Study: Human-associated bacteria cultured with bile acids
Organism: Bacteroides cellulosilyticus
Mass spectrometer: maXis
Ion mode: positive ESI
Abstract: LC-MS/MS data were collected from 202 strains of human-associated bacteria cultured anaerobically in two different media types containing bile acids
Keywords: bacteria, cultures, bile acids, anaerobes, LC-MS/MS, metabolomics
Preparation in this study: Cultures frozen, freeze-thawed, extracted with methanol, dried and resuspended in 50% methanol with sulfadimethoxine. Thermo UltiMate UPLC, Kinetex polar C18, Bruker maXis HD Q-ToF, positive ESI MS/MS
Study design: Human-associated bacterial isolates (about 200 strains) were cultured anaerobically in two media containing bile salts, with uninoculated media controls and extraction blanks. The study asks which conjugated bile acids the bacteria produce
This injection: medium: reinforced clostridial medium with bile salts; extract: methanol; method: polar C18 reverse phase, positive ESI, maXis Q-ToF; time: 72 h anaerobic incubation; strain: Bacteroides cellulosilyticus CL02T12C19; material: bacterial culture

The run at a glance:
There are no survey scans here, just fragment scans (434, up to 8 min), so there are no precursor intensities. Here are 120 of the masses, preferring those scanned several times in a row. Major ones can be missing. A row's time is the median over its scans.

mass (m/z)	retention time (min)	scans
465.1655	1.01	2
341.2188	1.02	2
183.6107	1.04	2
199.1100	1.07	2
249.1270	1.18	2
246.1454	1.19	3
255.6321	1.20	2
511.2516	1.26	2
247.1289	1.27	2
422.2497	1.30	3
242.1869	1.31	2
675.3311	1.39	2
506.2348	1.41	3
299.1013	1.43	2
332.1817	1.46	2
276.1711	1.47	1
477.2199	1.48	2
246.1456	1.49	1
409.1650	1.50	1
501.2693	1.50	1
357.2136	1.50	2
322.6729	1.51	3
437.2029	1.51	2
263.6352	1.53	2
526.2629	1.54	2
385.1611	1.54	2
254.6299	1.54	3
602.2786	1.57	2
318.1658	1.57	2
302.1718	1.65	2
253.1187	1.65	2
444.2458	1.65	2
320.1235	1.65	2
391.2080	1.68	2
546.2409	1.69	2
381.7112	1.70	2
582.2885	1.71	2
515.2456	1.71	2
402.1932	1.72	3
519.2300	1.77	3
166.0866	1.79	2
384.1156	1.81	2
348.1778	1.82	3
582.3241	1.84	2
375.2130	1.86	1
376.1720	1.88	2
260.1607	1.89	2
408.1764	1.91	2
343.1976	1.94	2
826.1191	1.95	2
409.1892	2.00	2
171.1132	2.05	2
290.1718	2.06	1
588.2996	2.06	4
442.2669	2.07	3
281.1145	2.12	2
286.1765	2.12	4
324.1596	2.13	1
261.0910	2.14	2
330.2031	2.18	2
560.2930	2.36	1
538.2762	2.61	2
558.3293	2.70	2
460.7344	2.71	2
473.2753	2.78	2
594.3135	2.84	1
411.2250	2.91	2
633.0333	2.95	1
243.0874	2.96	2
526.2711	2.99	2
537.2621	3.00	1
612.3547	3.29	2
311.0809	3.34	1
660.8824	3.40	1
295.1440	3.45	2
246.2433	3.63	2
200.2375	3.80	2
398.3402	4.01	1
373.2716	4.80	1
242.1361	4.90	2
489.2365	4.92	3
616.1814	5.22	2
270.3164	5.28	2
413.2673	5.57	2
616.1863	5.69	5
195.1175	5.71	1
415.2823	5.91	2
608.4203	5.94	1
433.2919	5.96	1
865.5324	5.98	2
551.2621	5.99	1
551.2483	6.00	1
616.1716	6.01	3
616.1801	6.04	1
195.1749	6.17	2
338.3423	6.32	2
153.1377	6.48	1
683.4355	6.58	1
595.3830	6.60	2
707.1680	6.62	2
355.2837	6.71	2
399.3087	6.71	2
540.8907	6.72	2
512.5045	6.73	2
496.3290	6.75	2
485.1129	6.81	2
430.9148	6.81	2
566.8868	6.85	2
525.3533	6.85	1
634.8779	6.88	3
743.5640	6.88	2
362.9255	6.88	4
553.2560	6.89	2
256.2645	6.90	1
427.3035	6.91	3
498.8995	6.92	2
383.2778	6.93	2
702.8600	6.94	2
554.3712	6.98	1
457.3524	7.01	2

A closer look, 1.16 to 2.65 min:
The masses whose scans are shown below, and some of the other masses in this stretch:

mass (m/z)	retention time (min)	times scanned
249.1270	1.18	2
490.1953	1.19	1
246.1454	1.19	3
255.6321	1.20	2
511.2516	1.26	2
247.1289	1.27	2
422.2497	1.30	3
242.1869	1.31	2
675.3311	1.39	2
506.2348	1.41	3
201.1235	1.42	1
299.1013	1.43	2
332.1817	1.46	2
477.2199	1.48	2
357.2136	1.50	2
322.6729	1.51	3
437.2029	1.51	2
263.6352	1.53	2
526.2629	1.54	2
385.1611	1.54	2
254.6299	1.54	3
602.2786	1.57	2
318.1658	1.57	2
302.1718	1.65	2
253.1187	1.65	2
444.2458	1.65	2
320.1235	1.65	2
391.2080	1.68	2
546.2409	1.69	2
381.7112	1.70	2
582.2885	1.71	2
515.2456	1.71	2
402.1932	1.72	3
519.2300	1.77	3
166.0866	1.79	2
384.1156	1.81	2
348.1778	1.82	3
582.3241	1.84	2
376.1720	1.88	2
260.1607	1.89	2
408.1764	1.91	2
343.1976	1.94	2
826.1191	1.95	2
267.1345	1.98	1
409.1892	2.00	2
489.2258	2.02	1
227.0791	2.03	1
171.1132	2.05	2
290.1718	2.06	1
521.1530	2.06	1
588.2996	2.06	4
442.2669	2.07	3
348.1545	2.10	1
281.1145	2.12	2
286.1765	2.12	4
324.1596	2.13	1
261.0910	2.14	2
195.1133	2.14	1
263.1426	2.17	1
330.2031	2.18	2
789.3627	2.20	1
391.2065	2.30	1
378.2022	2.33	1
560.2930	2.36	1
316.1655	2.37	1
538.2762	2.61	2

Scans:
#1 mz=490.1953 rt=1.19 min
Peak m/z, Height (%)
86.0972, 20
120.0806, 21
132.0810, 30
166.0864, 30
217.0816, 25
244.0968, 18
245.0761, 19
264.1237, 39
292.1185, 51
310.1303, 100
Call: Ion C21H32NO12+, likely [M+H]+ of C21H31NO12; structure open. Class: Carboxylic acids and derivatives.
Possible structures for C21H31NO12 [M+H]+ (probability): O=C(O)C(Cc1ccccc1)NCC1(O)OCC(O)C(OC2OC(CO)C(O)C(O)C2O)C1O (0.24); O=C(O)C(Cc1ccccc1)NCC1(O)OC(CO)C(OC2OC(CO)C(O)C(O)C2O)C1O (in silico) (0.06); other (0.70)
Peaks: 86.0972 = C5H12N+; 120.0806 = C8H10N+; 132.0810 = C9H10N+; 166.0864 = C9H12NO2+; 244.0968 = C14H14NO3+; 264.1237 = C14H18NO4+; 292.1185 = C15H18NO5+ loss of C6H14O7; 310.1303 = C15H20NO6+ loss of C6H12O6

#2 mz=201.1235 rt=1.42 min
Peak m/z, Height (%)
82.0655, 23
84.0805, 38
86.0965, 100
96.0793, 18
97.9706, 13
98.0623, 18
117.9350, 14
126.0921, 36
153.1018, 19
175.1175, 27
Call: Composition C9H17N2O3+; not identified further.
Peaks: 82.0655 = C5H8N+ loss of C4H9NO3; 84.0805 = C5H10N+ loss of C4H7NO3; 86.0965 = C5H12N+ loss of C4H5NO3; 126.0921 = C7H12NO+ loss of C2H5NO2; 153.1018 = C8H13N2O+ loss of CH4O2

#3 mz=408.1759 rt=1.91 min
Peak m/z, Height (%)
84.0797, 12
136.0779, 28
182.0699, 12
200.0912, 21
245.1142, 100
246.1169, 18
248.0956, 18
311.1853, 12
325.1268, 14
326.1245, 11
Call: Ion C19H26N3O7+, likely [M+H]+ of C19H25N3O7; structure open.
Possible structures for C19H25N3O7 [M+H]+ (probability): Tyr-Pro-Glu, NC(Cc1ccc(O)cc1)C(=O)N1CCCC1C(=O)NC(CCC(=O)O)C(=O)O (0.15); Tyr-Glu-Pro, NC(Cc1ccc(O)cc1)C(=O)NC(CCC(=O)O)C(=O)N1CCCC1C(=O)O (0.04); Glu-Tyr-Pro, NC(CCC(=O)O)C(=O)NC(Cc1ccc(O)cc1)C(=O)N1CCCC1C(=O)O (0.04); other (0.77)
Peaks: 200.0912 = C9H14NO4+; 245.1142 = C10H17N2O5+ loss of C9H9NO2; 248.0956 = C16H12N2O+•; 326.1245 = C15H20NO7+ loss of C4H6N2

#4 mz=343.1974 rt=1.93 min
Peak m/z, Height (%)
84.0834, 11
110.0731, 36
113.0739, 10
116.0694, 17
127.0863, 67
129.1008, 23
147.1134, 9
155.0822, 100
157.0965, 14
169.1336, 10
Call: Best ion formula, uncertain: C15H27N4O5+. This scan alone may not settle the call.
Peaks: 127.0863 = C6H11N2O+; 147.1134 = C6H15N2O2+ loss of C9H12N2O3; 155.0822 = C7H11N2O2+ loss of C8H16N2O3; 157.0965 = C7H13N2O2+ loss of C8H14N2O3; 169.1336 = C9H17N2O+ loss of C6H10N2O4

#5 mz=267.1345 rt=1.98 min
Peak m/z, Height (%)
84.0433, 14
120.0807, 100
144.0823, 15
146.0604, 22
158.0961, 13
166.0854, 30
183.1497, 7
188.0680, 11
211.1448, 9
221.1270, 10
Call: Ion C13H19N2O4+, likely [M+H]+ of C13H18N2O4; structure open. Class: Carboxylic acids and derivatives.
Peaks: 120.0807 = C8H10N+ loss of C5H9NO4; 146.0604 = C9H8NO+ loss of C4H11NO3; 158.0961 = C11H12N+ loss of C2H7NO4; 166.0854 = C9H12NO2+ loss of C4H7NO2; 183.1497 = C10H19N2O+ loss of C3O3; 211.1448 = C11H19N2O2+ loss of C2O2

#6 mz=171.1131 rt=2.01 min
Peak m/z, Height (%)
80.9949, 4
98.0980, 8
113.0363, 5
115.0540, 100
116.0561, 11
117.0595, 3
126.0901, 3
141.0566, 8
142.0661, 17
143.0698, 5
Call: Best ion formula, uncertain: C8H15N2O2+. Much of the strong signal is not assigned to this ion.

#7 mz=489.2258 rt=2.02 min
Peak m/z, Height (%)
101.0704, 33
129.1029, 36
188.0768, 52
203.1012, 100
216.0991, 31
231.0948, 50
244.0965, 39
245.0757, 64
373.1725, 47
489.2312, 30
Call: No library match. No formula scored well. Fragments with one fitting formula: 129.1029 C6H13N2O+, 101.0704 C4H9N2O+.

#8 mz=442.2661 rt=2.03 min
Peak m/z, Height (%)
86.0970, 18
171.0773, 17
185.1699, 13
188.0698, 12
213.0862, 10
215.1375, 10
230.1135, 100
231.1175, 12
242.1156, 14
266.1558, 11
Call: Best ion formula, uncertain: C20H36N5O6+.
Peaks: 86.0970 = C5H12N+; 171.0773 = C7H11N2O3+; 188.0698 = C11H10NO2+; 213.0862 = C9H13N2O4+; 230.1135 = C9H16N3O4+

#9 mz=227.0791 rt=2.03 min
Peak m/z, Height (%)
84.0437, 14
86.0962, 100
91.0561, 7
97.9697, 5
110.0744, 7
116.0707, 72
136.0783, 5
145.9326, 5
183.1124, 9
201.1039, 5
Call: Best ion formula, uncertain: C11H12N2NaO2+. This ion alone may not settle the call.

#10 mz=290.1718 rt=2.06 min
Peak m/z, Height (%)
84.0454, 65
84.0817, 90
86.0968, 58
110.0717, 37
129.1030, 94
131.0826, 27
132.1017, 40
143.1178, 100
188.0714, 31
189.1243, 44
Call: Ion C12H24N3O5+, likely [M+H]+ of C12H23N3O5; structure open.
Possible structures for C12H23N3O5 [M+H]+ (probability): Thr-Gly-Leu, CC(C)CC(NC(=O)CNC(=O)C(N)C(C)O)C(=O)O (0.07); Thr-Gly-Ile, CCC(C)C(NC(=O)CNC(=O)C(N)C(C)O)C(=O)O (0.06); other (0.87)
Peaks: 84.0817 = C5H10N+; 86.0968 = C5H12N+; 110.0717 = C5H8N3+ loss of C7H16O5; 129.1030 = C6H13N2O+ loss of C6H11NO4; 132.1017 = C6H14NO2+ loss of C6H10N2O3; 143.1178 = C7H15N2O+ loss of C5H9NO4; 189.1243 = C8H17N2O3+ loss of C4H7NO2

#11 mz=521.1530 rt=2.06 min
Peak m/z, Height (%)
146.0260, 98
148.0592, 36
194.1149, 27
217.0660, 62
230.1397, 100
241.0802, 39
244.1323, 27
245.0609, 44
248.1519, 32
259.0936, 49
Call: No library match. No formula scored well.

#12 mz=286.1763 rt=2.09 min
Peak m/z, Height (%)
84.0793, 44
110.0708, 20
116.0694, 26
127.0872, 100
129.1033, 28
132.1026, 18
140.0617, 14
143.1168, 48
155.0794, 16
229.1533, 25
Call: Ion C13H24N3O4+, likely [M+H]+ of C13H23N3O4; structure open.

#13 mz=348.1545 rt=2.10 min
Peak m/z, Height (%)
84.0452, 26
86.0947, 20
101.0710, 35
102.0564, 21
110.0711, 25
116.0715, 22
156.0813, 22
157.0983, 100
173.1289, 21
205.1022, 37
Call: Ion C17H22N3O5+, likely [M+H]+ of C17H21N3O5; structure open. This scan alone may not settle the call.
Peaks: 84.0452 = C4H6NO+; 101.0710 = C4H9N2O+; 110.0711 = C5H8N3+; 116.0715 = C5H10NO2+; 156.0813 = C11H10N+ loss of C6H12N2O5; 173.1289 = C8H17N2O2+ loss of C9H5NO3; 205.1022 = C16H13+

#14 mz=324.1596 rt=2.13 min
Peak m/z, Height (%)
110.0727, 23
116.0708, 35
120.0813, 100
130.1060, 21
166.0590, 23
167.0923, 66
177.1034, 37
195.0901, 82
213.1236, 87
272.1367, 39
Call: Best ion formula, uncertain: C20H22NO3+. Much of the strong signal is not assigned to this ion.

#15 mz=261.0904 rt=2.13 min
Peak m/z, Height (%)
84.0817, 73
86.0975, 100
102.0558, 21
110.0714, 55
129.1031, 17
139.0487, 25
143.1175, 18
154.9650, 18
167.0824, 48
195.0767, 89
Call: Best ion formula, uncertain: C10H17N2O4S+. This scan alone may not settle the call.
Peaks: 84.0817 = C5H10N+ loss of C5H7NO4S; 102.0558 = C4H8NO2+ loss of C6H9NO2S; 129.1031 = C6H13N2O+ loss of C4H4O3S; 143.1175 = C7H15N2O+ loss of C3H2O3S; 167.0824 = C8H11N2O2+ loss of C2H6O2S; 195.0767 = C9H11N2O3+

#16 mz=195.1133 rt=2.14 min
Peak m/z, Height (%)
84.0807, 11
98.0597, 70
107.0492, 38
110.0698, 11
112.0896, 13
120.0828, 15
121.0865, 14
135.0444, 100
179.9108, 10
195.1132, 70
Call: Composition C10H15N2O2+; not identified further. This scan alone may not settle the call.
Peaks: 84.0807 = C5H10N+ loss of C5H5NO2; 98.0597 = C5H8NO+ loss of C5H7NO; 107.0492 = C7H7O+ loss of C3H8N2O; 135.0444 = C8H7O2+ loss of C2H8N2; 195.1132 = C10H15N2O2+ precursor

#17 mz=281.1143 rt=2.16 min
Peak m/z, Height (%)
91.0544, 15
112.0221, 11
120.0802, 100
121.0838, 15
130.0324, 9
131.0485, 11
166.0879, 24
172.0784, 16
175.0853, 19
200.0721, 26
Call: Tentatively Asp-Phe, NC(CC(=O)O)C(=O)NC(Cc1ccccc1)C(=O)O or a related isomer (C13H16N2O5, [M+H]+). Class: Carboxylic acids and derivatives. This scan alone may not settle the call.
Peaks: 91.0544 = C7H7+ loss of C6H10N2O5; 120.0802 = C8H10N+ loss of C5H7NO5; 131.0485 = C9H7O+ loss of C4H10N2O4

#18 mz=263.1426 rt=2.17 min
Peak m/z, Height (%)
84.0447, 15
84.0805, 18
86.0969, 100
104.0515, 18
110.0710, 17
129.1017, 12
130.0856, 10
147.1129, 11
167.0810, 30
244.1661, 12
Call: Ion C11H23N2O3S+, likely [M+H]+ of C11H22N2O3S; structure open. Class: Carboxylic acids and derivatives.
Peaks: 84.0447 = C4H6NO+ loss of C7H17NO2S; 84.0805 = C5H10N+ loss of C6H13NO3S; 86.0969 = C5H12N+ loss of C6H11NO3S; 129.1017 = C6H13N2O+ loss of C5H10O2S; 130.0856 = C6H12NO2+ loss of C5H11NOS; 147.1129 = C6H15N2O2+ loss of C5H8OS; 167.0810 = C8H11N2O2+

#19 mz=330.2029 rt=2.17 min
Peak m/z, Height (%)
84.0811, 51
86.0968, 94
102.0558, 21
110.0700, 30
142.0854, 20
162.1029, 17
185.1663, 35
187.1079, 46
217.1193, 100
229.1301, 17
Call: Best ion formula, uncertain: C15H28N3O5+.
Peaks: 84.0811 = C5H10N+; 86.0968 = C5H12N+; 102.0558 = C4H8NO2+; 142.0854 = C7H12NO2+ loss of C8H16N2O3; 162.1029 = C9H12N3+; 187.1079 = C8H15N2O3+ loss of C7H13NO2; 217.1193 = C9H17N2O4+ loss of C6H11NO

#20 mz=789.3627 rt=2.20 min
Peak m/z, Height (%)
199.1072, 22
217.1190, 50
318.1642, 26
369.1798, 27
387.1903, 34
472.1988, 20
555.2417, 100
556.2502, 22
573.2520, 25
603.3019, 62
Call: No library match. No formula scored well.

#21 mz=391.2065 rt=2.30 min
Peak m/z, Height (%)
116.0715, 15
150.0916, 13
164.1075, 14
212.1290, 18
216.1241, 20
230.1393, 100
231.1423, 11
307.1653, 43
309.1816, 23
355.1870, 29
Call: Ion C17H31N2O8+, likely [M+H]+ of C17H30N2O8; structure open. Class: Carboxylic acids and derivatives.
Possible structures for C17H30N2O8 [M+H]+ (probability): CC(C)CC(NCC(=O)C(O)C(O)C(O)CO)C(=O)N1CCCC1C(=O)O (in silico) (0.17); CCC(C)C(NCC(=O)C(O)C(O)C(O)CO)C(=O)N1CCCC1C(=O)O (in silico) (0.03); other (0.80)
Peaks: 116.0715 = C5H10NO2+; 150.0916 = C9H12NO+; 164.1075 = C10H14NO+; 212.1290 = C11H18NO3+ loss of C6H13NO5; 216.1241 = C10H18NO4+ loss of C7H13NO4; 230.1393 = C11H20NO4+ loss of C6H11NO4; 307.1653 = C16H23N2O4+; 309.1816 = C16H25N2O4+; 355.1870 = C17H27N2O6+ loss of 2 H2O

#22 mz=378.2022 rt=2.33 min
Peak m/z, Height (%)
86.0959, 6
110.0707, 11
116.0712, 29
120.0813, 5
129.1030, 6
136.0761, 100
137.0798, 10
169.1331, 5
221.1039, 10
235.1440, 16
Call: [M+H]+ of C19H27N3O5; probably Tyr-Val-Pro, CC(C)C(NC(=O)C(N)Cc1ccc(O)cc1)C(=O)N1CCCC1C(=O)O or a near isomer. Class: Carboxylic acids and derivatives.
Peaks: 86.0959 = C5H12N+; 110.0707 = C5H8N3+; 116.0712 = C5H10NO2+; 120.0813 = C8H10N+; 129.1030 = C6H13N2O+; 136.0761 = C8H10NO+; 169.1331 = C9H17N2O+; 221.1039 = C12H15NO3+•; 235.1440 = C13H19N2O2+ loss of C6H9NO3

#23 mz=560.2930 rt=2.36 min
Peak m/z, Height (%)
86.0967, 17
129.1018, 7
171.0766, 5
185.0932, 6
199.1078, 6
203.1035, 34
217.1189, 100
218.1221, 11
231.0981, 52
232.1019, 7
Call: Ion C24H42N5O10+, likely [M+H]+ of C24H41N5O10; structure open. Class: Polypeptides.
Possible structures for C24H41N5O10 [M+H]+ (probability): CCC(C)C(NC(=O)C(CCC(=O)O)NC(=O)C(N)C(C)O)C(=O)N1CCCC1C(=O)NC(C(=O)O)C(C)O (in silico) (0.12); CC(C)CC(NC(=O)C(CCC(=O)O)NC(=O)C(N)C(C)O)C(=O)N1CCCC1C(=O)NC(C(=O)O)C(C)O (in silico) (0.07); other (0.81)
Peaks: 86.0967 = C5H12N+; 129.1018 = C6H13N2O+; 171.0766 = C7H11N2O3+; 199.1078 = C9H15N2O3+; 203.1035 = C8H15N2O4+; 217.1189 = C9H17N2O4+; 231.0981 = C9H15N2O5+

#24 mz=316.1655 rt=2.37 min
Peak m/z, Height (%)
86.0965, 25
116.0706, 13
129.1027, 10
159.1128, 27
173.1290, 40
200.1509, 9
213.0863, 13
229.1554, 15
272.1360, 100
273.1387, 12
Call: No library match. No formula scored well. Fragments with one fitting formula: 129.1027 C6H13N2O+, 116.0706 C5H10NO2+, 86.0965 C5H12N+. Commonly read as 86.0965 (leucine or isoleucine immonium), though other structures fit.

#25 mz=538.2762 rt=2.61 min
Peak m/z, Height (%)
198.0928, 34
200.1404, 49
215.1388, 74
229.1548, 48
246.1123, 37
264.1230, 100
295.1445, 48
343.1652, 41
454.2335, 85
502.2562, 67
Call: Ion C26H40N3O9+, likely [M+H]+ of C26H39N3O9; structure open. Class: Carboxylic acids and derivatives.
Possible structures for C26H39N3O9 [M+H]+ (probability): CCC(C)C(NC(=O)C1CCCN1C(=O)C(Cc1ccccc1)NCC(=O)C(O)C(O)C(O)CO)C(=O)O (in silico) (0.06); CC(C)CC(NC(=O)C1CCCN1C(=O)C(Cc1ccccc1)NCC(=O)C(O)C(O)C(O)CO)C(=O)O (in silico) (0.06); other (0.88)
Peaks: 215.1388 = C10H19N2O3+; 229.1548 = C11H21N2O3+; 246.1123 = C14H16NO3+; 264.1230 = C14H18NO4+; 295.1445 = C18H19N2O2+; 343.1652 = C19H23N2O4+ loss of C7H17NO5; 454.2335 = C25H32N3O5+; 502.2562 = C26H36N3O7+ loss of 2 H2O

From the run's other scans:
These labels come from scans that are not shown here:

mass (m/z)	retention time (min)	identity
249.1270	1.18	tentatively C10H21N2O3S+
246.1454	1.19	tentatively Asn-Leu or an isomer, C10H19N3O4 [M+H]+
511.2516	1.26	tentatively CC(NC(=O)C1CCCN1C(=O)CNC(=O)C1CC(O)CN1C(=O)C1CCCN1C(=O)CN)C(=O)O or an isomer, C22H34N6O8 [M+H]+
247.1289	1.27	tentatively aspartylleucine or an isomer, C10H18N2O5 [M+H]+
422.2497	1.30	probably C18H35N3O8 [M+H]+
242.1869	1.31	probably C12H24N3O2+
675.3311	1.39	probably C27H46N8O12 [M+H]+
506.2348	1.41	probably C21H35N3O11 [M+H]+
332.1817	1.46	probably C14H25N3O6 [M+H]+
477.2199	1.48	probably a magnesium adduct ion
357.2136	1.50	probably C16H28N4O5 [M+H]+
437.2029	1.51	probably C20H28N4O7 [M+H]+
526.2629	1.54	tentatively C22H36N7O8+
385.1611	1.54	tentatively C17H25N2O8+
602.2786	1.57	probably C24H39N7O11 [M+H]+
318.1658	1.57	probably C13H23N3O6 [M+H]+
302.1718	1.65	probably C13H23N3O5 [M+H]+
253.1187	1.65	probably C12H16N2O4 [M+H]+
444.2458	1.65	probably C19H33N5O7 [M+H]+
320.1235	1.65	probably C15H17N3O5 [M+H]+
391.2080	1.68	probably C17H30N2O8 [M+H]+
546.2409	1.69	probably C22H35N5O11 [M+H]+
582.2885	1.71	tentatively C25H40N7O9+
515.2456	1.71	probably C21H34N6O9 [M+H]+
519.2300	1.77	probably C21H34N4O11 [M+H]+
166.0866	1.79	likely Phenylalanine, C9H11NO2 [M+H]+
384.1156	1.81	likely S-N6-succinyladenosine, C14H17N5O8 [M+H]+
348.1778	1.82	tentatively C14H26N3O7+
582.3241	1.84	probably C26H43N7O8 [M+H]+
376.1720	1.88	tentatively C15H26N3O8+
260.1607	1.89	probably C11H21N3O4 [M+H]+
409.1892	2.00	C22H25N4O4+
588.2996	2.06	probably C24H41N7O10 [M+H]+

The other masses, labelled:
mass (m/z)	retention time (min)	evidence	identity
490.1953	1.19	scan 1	probably C21H31NO12 [M+H]+
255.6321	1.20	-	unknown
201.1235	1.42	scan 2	C9H17N2O3+
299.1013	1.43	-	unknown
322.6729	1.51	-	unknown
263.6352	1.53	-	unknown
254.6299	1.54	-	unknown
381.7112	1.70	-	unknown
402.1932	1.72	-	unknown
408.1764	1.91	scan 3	probably C19H25N3O7 [M+H]+
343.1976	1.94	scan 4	tentatively C15H27N4O5+
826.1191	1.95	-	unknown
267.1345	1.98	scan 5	probably C13H18N2O4 [M+H]+
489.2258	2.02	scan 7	unknown
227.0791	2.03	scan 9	tentatively C11H12N2NaO2+
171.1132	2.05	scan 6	tentatively C8H15N2O2+ (the spectrum may be mixed)
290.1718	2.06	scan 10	probably C12H23N3O5 [M+H]+
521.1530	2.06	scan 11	unknown
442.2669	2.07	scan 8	tentatively C20H36N5O6+
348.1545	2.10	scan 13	probably C17H21N3O5 [M+H]+
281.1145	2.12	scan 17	tentatively Asp-Phe or an isomer, C13H16N2O5 [M+H]+
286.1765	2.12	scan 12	probably C13H23N3O4 [M+H]+
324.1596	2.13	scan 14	tentatively C20H22NO3+ (the spectrum may be mixed)
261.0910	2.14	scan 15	tentatively C10H17N2O4S+
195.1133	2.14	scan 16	probably C10H15N2O2+
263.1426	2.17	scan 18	probably C11H22N2O3S [M+H]+
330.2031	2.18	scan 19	tentatively C15H28N3O5+
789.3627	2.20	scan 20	unknown
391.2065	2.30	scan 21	probably C17H30N2O8 [M+H]+
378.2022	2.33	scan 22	likely Tyr-Val-Pro or an isomer, C19H27N3O5 [M+H]+
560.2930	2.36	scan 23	probably C24H41N5O10 [M+H]+
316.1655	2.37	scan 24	unknown
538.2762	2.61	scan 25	probably C26H39N3O9 [M+H]+